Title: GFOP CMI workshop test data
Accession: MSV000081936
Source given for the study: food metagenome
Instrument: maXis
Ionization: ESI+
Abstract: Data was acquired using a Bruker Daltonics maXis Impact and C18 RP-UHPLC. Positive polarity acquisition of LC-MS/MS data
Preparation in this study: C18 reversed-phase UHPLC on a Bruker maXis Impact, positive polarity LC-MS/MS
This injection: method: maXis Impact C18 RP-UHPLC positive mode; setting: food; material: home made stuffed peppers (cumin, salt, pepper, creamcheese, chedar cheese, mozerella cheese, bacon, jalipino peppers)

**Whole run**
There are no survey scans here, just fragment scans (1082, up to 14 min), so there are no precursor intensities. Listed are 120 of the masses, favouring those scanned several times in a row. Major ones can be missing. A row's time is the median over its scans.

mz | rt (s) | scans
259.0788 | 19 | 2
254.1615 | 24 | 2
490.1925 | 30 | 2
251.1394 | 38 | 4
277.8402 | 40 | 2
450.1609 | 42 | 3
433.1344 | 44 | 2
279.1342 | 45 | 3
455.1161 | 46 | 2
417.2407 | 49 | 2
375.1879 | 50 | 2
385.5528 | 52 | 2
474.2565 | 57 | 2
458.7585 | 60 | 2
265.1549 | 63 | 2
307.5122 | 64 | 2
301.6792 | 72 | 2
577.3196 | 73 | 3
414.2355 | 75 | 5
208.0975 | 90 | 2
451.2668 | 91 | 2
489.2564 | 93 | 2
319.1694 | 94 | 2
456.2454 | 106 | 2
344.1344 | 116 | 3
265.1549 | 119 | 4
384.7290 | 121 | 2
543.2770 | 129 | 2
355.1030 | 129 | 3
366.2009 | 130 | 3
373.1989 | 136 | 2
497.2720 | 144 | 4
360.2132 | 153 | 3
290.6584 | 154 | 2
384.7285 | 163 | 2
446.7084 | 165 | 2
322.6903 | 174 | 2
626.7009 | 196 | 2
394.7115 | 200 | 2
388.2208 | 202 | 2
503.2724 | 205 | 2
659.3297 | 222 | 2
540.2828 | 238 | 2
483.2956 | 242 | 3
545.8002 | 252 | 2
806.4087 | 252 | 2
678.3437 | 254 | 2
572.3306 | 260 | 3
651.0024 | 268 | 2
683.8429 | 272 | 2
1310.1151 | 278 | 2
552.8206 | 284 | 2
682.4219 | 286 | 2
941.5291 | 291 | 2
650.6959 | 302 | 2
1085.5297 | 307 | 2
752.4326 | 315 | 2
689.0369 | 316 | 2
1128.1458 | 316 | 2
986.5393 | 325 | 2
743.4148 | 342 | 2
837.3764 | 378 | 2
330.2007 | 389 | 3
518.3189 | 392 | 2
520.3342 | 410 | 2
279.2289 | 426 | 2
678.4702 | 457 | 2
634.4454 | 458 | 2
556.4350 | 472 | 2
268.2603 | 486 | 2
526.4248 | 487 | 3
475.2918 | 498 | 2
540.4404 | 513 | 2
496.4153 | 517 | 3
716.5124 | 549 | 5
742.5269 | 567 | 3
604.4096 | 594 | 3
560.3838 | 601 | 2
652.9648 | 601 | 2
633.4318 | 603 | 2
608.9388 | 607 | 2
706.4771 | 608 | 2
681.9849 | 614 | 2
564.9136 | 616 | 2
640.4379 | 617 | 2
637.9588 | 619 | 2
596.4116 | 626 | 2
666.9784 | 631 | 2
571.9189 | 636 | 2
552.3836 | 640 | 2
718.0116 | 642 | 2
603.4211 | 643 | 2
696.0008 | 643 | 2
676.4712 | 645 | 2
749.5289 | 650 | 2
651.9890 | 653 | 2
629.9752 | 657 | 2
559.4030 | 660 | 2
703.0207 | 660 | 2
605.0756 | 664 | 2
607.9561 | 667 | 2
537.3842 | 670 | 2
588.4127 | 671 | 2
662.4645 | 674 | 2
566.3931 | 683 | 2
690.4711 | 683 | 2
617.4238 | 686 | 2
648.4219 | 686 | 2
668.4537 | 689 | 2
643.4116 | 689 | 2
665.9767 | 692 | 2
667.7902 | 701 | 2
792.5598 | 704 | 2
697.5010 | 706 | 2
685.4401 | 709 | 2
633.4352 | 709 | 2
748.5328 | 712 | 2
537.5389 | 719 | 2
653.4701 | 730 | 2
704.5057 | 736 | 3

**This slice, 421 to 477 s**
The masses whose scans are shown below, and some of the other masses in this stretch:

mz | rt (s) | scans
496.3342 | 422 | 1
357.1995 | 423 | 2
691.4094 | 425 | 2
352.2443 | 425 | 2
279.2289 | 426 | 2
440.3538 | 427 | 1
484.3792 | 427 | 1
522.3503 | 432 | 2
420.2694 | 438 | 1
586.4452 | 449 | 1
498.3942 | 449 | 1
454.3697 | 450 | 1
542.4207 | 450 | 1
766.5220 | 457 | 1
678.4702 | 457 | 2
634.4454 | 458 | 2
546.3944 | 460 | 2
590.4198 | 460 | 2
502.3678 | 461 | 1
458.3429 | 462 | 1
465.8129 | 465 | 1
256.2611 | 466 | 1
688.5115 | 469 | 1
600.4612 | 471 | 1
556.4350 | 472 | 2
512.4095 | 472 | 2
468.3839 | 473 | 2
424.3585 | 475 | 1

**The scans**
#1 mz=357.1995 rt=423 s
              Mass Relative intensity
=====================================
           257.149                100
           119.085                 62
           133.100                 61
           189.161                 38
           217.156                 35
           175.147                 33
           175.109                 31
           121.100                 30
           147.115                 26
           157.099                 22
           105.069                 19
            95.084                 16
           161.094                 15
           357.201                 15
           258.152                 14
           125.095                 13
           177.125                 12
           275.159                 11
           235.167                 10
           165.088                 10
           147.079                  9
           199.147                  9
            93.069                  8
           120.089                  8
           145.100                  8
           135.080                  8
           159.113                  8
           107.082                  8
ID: Ion C20H30NaO4+, likely [M+Na]+ of C20H30O4; structure open. Confidence 0.90.
Peak formulas, by exact mass: 357.201 = C20H30NaO4+ precursor; 235.167 = C13H24NaO2+ (loss of C7H6O2); 217.156 = C13H22NaO+ (loss of C7H8O3); 177.125 = C10H18NaO+ (loss of C10H12O3); 175.109 = C10H16NaO+ (loss of C10H14O3); 165.088 = C8H14NaO2+ (loss of C12H16O2); 161.094 = C9H14NaO+ (loss of C11H16O3); 135.080 = C9H11O+; 93.069 = C7H9+
Candidates for C20H30O4 [M+Na]+, with the chance of each: Crispanone, CC=C(C)C(=O)OC1C=C(C)CCC2(O)C(C(C)C)CC(=O)C12C: 0.18; Lapidine, CC=C(C)C(=O)OC1CC(C)=CC(=O)C2(C)CCC(O)(C(C)C)C12: 0.09; something else: 0.73

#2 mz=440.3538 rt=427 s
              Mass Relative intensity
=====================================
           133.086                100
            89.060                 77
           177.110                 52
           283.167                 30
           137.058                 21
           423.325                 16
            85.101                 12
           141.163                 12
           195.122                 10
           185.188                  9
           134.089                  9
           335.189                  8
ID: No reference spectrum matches. No confident formula. Small ions: 141.163 C10H21+, 89.060 C4H9O2+, 85.101 C6H13+.

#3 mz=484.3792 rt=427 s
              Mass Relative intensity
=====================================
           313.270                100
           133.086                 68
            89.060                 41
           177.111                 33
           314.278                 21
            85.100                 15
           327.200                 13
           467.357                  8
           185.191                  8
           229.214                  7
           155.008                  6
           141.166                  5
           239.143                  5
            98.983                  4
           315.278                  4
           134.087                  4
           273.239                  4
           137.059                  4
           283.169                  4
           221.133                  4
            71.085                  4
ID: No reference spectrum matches. No confident formula. Small ions: 89.060 C4H9O2+, 85.100 C6H13+.

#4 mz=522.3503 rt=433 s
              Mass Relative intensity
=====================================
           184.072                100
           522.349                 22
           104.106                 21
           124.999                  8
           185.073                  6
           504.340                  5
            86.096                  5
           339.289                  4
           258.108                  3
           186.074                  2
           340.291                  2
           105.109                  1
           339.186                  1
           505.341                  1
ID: Ion formula C26H53NO7P+; adduct and structure open.

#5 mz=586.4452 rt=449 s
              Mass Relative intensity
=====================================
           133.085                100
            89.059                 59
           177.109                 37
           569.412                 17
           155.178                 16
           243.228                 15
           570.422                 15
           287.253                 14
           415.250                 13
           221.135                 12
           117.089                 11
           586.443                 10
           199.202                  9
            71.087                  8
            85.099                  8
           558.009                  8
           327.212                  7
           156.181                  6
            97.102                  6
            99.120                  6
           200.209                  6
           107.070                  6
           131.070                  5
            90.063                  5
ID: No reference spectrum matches. No confident formula. Small ions: 155.178 C11H23+, 107.070 C4H11O3+, 97.102 C7H13+, 89.059 C4H9O2+, 71.087 C5H11+.

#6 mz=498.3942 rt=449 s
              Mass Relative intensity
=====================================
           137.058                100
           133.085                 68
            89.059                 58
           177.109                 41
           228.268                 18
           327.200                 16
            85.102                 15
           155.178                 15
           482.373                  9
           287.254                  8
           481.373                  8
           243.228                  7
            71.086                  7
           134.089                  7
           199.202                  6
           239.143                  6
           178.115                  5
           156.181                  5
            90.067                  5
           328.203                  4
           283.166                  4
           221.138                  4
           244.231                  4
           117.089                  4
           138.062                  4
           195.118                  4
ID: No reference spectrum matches. No confident formula. Small ions: 89.059 C4H9O2+, 85.102 C6H13+, 71.086 C5H11+.

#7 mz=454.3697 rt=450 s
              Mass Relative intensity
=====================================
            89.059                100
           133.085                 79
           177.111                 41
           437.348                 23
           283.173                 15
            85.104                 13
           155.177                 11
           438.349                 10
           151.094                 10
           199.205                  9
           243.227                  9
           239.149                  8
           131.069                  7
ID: Tentatively CCCCCCCCCCCOCCOCCOCCOCCOCCOCCO or a related isomer (C23H48O7, [M+NH4]+). Confidence 0.65. Class: Organooxygen compounds.
Peak formulas, by exact mass: 437.348 = C23H49O7+ (loss of NH3); 283.173 = C12H27O7+ (loss of C11H25N); 239.149 = C10H23O6+; 199.205 = C13H27O+; 133.085 = C6H13O3+; 89.059 = C4H9O2+

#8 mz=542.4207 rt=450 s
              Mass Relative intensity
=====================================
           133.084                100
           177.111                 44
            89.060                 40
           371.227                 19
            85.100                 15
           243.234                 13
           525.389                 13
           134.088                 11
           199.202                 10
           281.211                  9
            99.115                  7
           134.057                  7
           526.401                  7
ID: Ion C27H60NO9+, likely [M+NH4]+ of C27H56O9; structure open. Confidence 0.95. Class: Organooxygen compounds.
Peak formulas, by exact mass: 371.227 = C16H35O9+ (loss of C11H25N); 281.211 = C17H29O3+; 243.234 = C15H31O2+; 177.111 = C8H17O4+; 89.060 = C4H9O2+; 85.100 = C6H13+
Candidates for C27H56O9 [M+NH4]+, with the chance of each: CCCCCCCCCCCOCCOCCOCCOCCOCCOCCOCCOCCO: 0.44; something else: 0.56

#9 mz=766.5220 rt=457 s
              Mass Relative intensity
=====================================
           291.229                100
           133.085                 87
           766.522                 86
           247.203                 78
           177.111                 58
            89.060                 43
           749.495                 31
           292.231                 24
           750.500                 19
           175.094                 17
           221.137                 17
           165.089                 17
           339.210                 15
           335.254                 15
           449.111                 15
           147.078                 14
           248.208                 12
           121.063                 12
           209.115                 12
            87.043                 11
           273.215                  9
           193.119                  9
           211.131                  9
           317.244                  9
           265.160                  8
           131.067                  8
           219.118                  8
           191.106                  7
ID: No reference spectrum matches. No confident formula. Mass differences fit NH3 to 749.495. Small ions: 89.060 C4H9O2+, 87.043 C4H7O2+.

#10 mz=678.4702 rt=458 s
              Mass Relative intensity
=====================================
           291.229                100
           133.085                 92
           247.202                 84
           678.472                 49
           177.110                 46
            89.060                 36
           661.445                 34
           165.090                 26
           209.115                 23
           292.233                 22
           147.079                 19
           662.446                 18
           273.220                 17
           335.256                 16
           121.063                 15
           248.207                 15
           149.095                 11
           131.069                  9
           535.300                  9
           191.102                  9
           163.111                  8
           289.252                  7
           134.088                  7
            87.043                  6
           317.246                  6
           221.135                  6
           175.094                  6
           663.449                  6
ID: Ion formula probably C35H69NO9P+. The call may need more than this one scan.

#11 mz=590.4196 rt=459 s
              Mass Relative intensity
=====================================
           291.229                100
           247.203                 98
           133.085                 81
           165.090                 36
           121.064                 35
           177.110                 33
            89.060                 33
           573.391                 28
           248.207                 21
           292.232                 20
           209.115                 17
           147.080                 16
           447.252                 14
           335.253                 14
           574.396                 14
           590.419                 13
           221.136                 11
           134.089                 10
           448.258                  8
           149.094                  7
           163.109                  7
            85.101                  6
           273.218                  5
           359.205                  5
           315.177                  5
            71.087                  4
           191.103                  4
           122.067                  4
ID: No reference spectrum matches. Candidate ion formulas, none certain: C30H60N3O6S+ 0.11. Mass differences fit NH3 to 573.391. Small ions: 89.060 C4H9O2+, 85.101 C6H13+.

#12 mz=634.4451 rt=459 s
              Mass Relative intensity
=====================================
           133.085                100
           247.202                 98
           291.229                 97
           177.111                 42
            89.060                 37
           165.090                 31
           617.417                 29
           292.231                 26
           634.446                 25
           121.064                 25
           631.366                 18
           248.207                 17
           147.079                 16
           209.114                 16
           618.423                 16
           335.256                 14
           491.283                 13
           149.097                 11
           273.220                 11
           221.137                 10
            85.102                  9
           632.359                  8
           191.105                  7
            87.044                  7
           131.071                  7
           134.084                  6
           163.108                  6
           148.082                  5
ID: Tentatively Nonoxynol-9, CCCCCCCCCc1ccc(OCCOCCOCCOCCOCCOCCOCCOCCOCCO)cc1 (C33H60O10, [M+NH4]+).

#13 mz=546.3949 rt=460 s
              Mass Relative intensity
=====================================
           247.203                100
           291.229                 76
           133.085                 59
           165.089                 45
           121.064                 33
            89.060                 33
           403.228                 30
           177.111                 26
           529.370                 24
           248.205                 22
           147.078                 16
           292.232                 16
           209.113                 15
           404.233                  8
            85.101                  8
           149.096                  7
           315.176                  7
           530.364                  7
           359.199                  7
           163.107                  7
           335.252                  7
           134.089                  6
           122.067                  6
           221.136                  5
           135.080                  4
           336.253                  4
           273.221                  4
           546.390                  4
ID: Ion formula probably C29H56NO8+. This scan alone may not settle the call. Much of the strong signal is not assigned to this ion.

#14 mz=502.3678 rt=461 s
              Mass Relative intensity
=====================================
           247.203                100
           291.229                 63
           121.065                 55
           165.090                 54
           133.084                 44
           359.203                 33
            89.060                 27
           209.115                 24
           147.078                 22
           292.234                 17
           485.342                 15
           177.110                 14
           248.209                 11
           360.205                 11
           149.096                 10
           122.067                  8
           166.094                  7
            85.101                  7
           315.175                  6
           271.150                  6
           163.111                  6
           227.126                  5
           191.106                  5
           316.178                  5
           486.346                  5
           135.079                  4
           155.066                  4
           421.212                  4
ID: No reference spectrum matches. No confident formula. Mass differences fit NH3 to 485.342. Small ions: 89.060 C4H9O2+, 85.101 C6H13+.

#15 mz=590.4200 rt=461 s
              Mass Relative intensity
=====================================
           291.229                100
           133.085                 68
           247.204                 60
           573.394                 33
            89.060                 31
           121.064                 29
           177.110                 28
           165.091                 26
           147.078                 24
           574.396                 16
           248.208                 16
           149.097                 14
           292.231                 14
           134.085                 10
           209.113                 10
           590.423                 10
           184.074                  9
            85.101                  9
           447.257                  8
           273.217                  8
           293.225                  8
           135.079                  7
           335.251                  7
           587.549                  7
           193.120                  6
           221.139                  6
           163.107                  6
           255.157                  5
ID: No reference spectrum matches. No confident formula. Mass differences fit NH3 to 573.394. Small ions: 163.107 C6H15N2O3+, 89.060 C4H9O2+, 85.101 C6H13+.

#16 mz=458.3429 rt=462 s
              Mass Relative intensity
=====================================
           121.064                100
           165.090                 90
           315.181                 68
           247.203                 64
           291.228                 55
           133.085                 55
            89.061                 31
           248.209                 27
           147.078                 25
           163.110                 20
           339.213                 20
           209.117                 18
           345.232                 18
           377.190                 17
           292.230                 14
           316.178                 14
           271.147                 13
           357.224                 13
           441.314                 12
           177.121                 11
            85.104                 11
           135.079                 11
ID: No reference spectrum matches. No confident formula. Mass differences fit NH3 to 441.314. Small ions: 89.061 C4H9O2+.

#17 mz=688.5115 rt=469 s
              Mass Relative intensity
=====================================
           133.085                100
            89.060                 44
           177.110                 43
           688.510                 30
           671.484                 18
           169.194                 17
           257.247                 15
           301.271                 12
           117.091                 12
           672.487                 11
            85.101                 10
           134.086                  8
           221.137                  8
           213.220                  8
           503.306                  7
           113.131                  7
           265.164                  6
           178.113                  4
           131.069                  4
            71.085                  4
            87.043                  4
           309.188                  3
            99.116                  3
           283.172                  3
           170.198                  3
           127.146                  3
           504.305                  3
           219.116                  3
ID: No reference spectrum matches. No confident formula. Mass differences fit NH3 to 671.484. Small ions: 169.194 C12H25+, 89.060 C4H9O2+, 85.101 C6H13+.

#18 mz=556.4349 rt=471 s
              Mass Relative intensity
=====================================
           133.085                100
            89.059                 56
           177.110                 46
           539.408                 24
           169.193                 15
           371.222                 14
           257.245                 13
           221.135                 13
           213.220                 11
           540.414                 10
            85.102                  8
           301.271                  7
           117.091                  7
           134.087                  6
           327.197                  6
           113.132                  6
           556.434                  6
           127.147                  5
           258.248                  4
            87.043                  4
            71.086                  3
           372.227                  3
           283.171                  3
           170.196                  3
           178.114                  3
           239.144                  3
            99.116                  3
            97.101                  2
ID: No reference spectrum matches. No confident formula. Mass differences fit NH3 to 539.408. Small ions: 113.132 C8H17+, 89.059 C4H9O2+, 85.102 C6H13+.

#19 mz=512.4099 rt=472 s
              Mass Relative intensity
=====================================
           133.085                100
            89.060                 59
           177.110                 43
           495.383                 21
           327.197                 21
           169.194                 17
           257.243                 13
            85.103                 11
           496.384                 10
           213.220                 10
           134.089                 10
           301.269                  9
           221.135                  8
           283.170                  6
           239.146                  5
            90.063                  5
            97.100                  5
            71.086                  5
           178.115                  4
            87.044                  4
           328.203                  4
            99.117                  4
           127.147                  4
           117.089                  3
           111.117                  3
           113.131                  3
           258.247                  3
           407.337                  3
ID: Tentatively Dodecylheptaglycol, CCCCCCCCCCCCOCCOCCOCCOCCOCCOCCOCCO or a related isomer (C26H54O8, [M+NH4]+). Confidence 0.68. Class: Organooxygen compounds.
Peak formulas, by exact mass: 213.220 = C14H29O+; 169.194 = C12H25+; 133.085 = C6H13O3+; 97.100 = C7H13+; 89.060 = C4H9O2+; 87.044 = C4H7O2+; 85.103 = C6H13+; 71.086 = C5H11+

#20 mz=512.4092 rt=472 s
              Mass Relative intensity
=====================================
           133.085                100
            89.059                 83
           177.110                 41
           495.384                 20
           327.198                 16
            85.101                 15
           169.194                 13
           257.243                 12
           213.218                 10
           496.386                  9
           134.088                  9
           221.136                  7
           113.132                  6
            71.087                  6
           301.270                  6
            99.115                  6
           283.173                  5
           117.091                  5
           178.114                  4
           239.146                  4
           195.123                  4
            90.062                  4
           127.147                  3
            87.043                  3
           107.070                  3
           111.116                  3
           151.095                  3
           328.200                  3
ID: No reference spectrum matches. No confident formula. Mass differences fit NH3 to 495.384. Small ions: 169.194 C12H25+, 113.132 C8H17+, 89.059 C4H9O2+, 85.101 C6H13+, 71.087 C5H11+.

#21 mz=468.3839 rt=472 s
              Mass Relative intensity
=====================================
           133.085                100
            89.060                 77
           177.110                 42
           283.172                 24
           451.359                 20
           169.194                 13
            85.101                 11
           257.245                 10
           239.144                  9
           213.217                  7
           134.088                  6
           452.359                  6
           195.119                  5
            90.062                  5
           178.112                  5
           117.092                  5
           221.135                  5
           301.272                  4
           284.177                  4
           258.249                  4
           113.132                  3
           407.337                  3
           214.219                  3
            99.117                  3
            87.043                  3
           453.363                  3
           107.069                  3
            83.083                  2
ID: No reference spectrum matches. No confident formula. Mass differences fit NH3 to 451.359. Small ions: 89.060 C4H9O2+, 85.101 C6H13+.

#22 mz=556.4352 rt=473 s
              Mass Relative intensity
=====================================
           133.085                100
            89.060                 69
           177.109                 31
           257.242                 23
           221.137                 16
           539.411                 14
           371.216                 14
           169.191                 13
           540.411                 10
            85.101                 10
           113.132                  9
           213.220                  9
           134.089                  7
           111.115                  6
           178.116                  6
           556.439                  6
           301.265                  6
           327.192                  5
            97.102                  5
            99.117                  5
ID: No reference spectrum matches. No confident formula. Mass differences fit NH3 to 539.411. Small ions: 113.132 C8H17+, 89.060 C4H9O2+, 85.101 C6H13+.

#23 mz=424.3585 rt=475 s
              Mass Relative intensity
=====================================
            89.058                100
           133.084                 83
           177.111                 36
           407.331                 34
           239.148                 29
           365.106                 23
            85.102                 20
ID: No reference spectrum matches. No confident formula. Mass differences fit NH3 to 407.331. Small ions: 85.102 C6H13+.

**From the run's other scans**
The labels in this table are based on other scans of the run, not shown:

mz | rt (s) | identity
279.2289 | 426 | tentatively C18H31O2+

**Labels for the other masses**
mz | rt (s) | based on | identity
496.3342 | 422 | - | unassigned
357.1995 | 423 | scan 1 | probably C20H30O4 [M+Na]+
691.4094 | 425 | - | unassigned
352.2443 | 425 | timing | probably [M+NH4]+ of the molecule that gives 357.1995 (C20H30O4)
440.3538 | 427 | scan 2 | unassigned
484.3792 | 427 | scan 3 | unassigned
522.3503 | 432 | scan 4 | probably C26H53NO7P+
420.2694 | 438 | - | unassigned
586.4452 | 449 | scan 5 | unassigned
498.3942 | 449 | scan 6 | unassigned
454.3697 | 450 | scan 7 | tentatively CCCCCCCCCCCOCCOCCOCCOCCOCCOCCO or an isomer, C23H48O7 [M+NH4]+, usually a lab contaminant
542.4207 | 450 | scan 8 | probably C27H56O9 [M+NH4]+
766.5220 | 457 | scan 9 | unassigned
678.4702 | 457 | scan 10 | tentatively C35H69NO9P+, in a PEG-type series, so probably a contaminant
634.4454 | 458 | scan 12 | tentatively Nonoxynol-9, C33H60O10 [M+NH4]+, usually a lab contaminant
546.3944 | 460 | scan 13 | tentatively C29H56NO8+ (the spectrum may be mixed), in a PEG-type series, so probably a contaminant
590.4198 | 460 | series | probably a PEG-type polymer or detergent, one of a series 44.026 Da apart in neutral mass
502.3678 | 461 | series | probably a PEG-type polymer or detergent, one of a series 44.026 Da apart in neutral mass
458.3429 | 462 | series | probably a PEG-type polymer or detergent, one of a series 44.026 Da apart in neutral mass
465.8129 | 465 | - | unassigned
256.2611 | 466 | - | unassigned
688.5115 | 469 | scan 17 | unassigned
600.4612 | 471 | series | probably a PEG-type polymer or detergent, one of a series 44.026 Da apart in neutral mass
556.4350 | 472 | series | probably a PEG-type polymer or detergent, one of a series 44.026 Da apart in neutral mass
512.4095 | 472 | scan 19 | tentatively Dodecylheptaglycol or an isomer, C26H54O8 [M+NH4]+, usually a lab contaminant
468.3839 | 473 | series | probably a PEG-type polymer or detergent, one of a series 44.026 Da apart in neutral mass
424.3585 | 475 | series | probably a PEG-type polymer or detergent, one of a series 44.026 Da apart in neutral mass

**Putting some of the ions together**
- At 423 s, 2 masses probably come from one molecule, C20H30O4: 357.1995 [M+Na]+ and 352.2443 [M+NH4]+.